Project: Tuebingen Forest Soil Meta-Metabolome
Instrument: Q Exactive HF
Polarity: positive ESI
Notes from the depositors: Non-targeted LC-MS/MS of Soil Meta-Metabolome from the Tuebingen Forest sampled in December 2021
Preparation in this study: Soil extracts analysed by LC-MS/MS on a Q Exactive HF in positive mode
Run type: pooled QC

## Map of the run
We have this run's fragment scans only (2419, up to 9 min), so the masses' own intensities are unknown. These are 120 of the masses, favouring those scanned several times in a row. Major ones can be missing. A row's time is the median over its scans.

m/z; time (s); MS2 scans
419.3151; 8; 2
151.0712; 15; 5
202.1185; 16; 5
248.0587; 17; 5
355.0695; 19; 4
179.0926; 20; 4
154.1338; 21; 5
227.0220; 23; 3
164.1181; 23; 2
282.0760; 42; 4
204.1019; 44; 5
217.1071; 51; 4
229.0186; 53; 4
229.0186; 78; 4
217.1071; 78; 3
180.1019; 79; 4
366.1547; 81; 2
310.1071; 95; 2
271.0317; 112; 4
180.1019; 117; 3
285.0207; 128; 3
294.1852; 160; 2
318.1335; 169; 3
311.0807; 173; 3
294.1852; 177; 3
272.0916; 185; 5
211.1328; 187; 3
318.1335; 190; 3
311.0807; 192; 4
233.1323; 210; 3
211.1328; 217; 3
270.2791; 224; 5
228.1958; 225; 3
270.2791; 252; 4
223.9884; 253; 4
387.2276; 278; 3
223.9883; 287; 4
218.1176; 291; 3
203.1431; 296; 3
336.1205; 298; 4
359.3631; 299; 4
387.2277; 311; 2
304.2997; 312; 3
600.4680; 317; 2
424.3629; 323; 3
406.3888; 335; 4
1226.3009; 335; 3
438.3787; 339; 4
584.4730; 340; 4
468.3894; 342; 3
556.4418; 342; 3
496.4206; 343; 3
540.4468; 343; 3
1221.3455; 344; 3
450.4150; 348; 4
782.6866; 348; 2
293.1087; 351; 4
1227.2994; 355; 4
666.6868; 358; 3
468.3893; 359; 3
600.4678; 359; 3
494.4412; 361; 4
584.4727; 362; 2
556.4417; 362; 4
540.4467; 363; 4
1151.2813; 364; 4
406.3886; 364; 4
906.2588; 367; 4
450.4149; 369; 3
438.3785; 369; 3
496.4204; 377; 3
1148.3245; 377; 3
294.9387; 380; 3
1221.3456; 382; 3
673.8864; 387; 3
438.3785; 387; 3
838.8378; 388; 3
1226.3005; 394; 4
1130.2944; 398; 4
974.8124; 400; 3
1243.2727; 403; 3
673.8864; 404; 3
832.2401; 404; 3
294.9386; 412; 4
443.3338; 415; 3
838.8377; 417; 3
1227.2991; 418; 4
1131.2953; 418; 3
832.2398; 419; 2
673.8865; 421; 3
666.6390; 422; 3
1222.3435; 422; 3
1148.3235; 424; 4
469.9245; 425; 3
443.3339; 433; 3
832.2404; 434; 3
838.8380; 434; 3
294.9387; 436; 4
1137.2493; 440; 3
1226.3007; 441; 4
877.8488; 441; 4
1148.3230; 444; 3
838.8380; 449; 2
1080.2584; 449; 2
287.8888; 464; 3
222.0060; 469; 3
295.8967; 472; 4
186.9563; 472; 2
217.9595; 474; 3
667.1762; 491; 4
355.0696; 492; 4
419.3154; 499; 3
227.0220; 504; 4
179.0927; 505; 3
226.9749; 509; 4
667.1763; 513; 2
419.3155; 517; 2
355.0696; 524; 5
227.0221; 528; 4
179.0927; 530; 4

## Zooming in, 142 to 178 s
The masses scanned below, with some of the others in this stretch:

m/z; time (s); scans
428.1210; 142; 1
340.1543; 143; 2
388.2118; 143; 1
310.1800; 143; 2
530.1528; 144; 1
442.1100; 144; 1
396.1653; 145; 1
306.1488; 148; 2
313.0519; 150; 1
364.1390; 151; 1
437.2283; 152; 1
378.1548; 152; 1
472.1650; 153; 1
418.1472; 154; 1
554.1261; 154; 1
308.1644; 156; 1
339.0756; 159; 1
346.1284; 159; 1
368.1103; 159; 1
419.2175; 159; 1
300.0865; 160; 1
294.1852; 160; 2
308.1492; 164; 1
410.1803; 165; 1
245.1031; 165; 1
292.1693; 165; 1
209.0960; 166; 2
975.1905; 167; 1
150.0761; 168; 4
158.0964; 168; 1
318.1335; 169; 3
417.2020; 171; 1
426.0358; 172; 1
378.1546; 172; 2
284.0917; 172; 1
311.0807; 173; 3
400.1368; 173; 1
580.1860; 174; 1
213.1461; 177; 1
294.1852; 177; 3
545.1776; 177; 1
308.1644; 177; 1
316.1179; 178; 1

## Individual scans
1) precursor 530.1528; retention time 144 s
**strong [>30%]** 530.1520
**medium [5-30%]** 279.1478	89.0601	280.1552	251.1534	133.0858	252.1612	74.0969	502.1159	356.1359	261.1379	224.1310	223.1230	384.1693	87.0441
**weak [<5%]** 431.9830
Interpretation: Fragments with one fitting formula: 133.0858 C6H13O3+, 89.0601 C4H9O2+, 87.0441 C4H7O2+, 74.0969 C4H12N+. Often a marker: 133.0858 (polyethylene glycol unit), 89.0601 (polyethylene glycol unit); isomers are possible. No confident formula. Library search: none.

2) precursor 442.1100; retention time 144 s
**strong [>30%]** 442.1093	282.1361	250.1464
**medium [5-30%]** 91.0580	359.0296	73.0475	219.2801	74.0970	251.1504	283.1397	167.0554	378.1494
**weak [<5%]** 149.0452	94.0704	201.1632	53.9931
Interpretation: Fragments with one fitting formula: 149.0452 C5H9O5+, 74.0970 C4H12N+. No confident formula. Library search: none.

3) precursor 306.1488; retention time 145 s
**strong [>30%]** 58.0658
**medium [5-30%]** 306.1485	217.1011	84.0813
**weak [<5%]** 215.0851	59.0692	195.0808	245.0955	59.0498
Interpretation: Ion formula probably C20H20NO2+. Estimated probability 0.57.
Annotated peaks: 58.0658 C3H8N+; 84.0813 C5H10N+; 215.0851 C17H11+ (loss of C3H9NO2); 217.1011 C17H13+ (loss of C3H7NO2); 306.1485 C20H20NO2+ (precursor)

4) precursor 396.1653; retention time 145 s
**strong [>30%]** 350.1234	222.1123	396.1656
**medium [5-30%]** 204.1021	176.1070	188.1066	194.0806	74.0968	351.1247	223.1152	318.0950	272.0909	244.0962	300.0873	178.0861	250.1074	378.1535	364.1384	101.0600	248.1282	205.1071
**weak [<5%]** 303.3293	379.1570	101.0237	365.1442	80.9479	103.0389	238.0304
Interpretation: Composition C19H26NO8+; not identified further. Estimated probability 0.96.
Annotated peaks: 74.0968 C4H12N+; 101.0237 C4H5O3+; 101.0600 C5H9O2+; 176.1070 C11H14NO+; 178.0861 C10H12NO2+; 188.1066 C12H14NO+; 204.1021 C12H14NO2+ (loss of C7H12O6); 222.1123 C12H16NO3+ (loss of C7H10O5); 248.1282 C14H18NO3+ (loss of C5H8O5); 250.1074 C13H16NO4+ (loss of C6H10O4); 300.0873 C16H14NO5+; 350.1234 C17H20NO7+ (loss of C2H6O); 396.1656 C19H26NO8+ (precursor)

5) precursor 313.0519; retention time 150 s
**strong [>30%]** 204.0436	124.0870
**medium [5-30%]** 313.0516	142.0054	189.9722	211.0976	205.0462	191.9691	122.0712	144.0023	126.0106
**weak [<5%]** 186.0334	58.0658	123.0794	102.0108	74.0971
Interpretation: Composition C12H14ClN4O2S+; not identified further.

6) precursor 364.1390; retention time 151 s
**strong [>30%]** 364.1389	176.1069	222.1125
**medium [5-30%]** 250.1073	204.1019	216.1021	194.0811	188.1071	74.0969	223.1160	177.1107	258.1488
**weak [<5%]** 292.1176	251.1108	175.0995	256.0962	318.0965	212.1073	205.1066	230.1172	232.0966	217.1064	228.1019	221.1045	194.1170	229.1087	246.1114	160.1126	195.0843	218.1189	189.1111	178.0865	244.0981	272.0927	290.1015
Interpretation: Composition C18H22NO7+; not identified further. Estimated probability 0.95.
Annotated peaks: 74.0969 C4H12N+; 176.1069 C11H14NO+ (loss of C7H8O6); 188.1071 C12H14NO+ (loss of C6H8O6); 194.0811 C10H12NO3+ (loss of C8H10O4); 204.1019 C12H14NO2+ (loss of C6H8O5); 212.1073 C14H14NO+ (loss of C4H8O6); 216.1021 C13H14NO2+ (loss of C5H8O5); 222.1125 C12H16NO3+ (loss of C6H6O4); 228.1019 C14H14NO2+ (loss of C4H8O5); 230.1172 C14H16NO2+ (loss of C4H6O5); 232.0966 C13H14NO3+ (loss of C5H8O4); 250.1073 C13H16NO4+ (loss of C5H6O3); 258.1488 C16H20NO2+ (loss of C2H2O5); 364.1389 C18H22NO7+ (precursor)

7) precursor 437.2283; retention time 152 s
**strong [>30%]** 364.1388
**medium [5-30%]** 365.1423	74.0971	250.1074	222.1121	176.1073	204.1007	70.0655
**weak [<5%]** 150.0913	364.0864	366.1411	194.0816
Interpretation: Fragments with one fitting formula: 74.0971 C4H12N+, 70.0655 C4H8N+. No confident formula. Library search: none.

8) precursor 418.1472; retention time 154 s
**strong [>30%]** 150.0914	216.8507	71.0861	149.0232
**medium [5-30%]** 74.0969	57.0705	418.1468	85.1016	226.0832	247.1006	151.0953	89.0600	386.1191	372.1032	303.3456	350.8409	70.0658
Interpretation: Fragments with one fitting formula: 150.0914 C9H12NO+, 89.0600 C4H9O2+, 85.1016 C6H13+, 74.0969 C4H12N+, 71.0861 C5H11+. No confident formula. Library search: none.

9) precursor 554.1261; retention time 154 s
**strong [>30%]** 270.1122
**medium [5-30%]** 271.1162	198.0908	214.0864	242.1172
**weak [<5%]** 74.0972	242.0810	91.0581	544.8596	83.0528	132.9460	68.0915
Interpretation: Formula candidates: C23H28N3O9S2+ 0.25. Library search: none.

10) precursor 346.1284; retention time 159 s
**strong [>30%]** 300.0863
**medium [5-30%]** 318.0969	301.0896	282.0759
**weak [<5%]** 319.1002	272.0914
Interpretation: Composition C18H20NO6+; not identified further.

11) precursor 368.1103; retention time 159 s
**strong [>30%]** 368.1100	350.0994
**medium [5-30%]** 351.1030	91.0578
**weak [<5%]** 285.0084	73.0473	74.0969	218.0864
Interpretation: Composition C18H19NNaO6+; not identified further. Another ion of the same compound would help confirm this.

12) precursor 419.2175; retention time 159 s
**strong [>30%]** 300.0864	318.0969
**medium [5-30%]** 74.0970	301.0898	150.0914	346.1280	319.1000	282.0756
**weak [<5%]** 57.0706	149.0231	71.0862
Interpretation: Fragments with one fitting formula: 150.0914 C9H12NO+, 74.0970 C4H12N+. No confident formula. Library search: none.

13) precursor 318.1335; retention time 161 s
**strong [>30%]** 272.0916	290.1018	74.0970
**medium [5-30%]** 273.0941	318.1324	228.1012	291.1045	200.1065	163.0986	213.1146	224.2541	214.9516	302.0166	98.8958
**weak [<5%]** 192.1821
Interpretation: Mass differences fit C2H6O to 272.0916. Fragments with one fitting formula: 163.0986 C8H11N4+, 74.0970 C4H12N+. No confident formula. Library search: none.

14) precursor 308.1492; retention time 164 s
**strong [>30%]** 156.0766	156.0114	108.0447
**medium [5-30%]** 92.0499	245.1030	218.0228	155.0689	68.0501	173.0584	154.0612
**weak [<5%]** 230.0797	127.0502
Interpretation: Fragments with one fitting formula: 108.0447 C6H6NO+, 92.0499 C6H6N+, 68.0501 C4H6N+. No confident formula. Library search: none.

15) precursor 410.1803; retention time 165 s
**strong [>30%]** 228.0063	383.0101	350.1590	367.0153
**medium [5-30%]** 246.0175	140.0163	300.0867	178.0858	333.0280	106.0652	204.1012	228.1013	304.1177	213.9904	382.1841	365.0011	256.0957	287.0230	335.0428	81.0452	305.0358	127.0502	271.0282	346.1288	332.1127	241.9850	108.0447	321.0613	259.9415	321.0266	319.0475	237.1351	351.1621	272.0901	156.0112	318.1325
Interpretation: Mass differences fit C2H4O2 to 350.1590. Fragments with one fitting formula: 127.0502 C5H7N2O2+, 108.0447 C6H6NO+, 106.0652 C7H8N+, 81.0452 C4H5N2+. No confident formula. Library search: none.

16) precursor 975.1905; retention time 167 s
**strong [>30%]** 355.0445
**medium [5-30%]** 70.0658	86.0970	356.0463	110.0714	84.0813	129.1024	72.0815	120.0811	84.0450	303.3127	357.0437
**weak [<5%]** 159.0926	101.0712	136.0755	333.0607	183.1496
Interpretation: Fragments with one fitting formula: 129.1024 C6H13N2O+, 120.0811 C8H10N+, 110.0714 C5H8N3+, 86.0970 C5H12N+, 84.0813 C5H10N+, 84.0450 C4H6NO+, 70.0658 C4H8N+. Often a marker: 86.0970 (leucine or isoleucine immonium), 70.0658 (proline immonium); isomers are possible. No confident formula. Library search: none.

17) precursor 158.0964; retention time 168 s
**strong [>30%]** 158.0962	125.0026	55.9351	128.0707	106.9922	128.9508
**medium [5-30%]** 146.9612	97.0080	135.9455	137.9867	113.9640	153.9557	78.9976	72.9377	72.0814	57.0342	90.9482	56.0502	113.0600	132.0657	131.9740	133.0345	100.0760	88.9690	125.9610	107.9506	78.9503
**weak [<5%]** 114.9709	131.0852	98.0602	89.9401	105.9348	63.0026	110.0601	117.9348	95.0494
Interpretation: No confident formula. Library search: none.

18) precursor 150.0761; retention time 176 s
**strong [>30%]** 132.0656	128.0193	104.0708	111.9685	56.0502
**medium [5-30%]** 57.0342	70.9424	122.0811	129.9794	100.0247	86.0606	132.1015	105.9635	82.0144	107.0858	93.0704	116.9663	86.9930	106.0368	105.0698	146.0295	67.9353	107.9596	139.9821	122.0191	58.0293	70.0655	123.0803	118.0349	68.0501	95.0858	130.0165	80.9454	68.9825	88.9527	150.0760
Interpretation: Ion C5H12NO4+, likely [M+H]+ of C5H11NO4; structure open. Some main peaks are unassigned, so the spectrum may be mixed.

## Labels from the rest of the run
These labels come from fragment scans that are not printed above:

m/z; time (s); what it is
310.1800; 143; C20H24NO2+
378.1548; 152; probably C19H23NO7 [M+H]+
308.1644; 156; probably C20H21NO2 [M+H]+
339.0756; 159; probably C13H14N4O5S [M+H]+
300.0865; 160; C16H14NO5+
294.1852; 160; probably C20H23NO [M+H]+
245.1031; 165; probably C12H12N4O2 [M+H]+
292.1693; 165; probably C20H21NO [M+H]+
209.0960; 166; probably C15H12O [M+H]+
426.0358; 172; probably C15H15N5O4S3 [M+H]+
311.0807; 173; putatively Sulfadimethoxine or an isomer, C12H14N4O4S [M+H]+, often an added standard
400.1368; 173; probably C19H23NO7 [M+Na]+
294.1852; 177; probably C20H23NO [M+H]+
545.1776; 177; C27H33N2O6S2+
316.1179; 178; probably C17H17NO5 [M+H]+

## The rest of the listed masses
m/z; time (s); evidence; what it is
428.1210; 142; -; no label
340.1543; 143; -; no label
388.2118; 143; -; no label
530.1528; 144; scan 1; no label
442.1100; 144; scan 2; no label
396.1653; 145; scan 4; C19H26NO8+
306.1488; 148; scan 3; tentatively C20H20NO2+
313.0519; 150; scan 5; probably C12H14ClN4O2S+
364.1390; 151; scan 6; C18H22NO7+
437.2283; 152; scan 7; no label
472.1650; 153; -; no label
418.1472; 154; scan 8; no label
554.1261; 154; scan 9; no label
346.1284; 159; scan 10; probably C18H20NO6+
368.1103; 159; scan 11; probably C18H19NNaO6+
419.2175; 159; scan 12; no label
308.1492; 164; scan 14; no label
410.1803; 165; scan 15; no label
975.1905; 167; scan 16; no label
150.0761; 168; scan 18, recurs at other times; probably C5H11NO4 [M+H]+ (the spectrum may be mixed) (perhaps background, or a peak's tail)
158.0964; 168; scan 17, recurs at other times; no label (perhaps background, or a peak's tail)
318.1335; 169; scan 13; no label
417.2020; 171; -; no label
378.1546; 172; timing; probably [M+H]+ of the molecule that gives 400.1368 (C19H23NO7)
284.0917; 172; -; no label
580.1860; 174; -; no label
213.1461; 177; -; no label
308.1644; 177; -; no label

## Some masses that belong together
- At 173 s, 2 masses probably come from one molecule, C19H23NO7: 400.1368 [M+Na]+ and 378.1546 [M+H]+.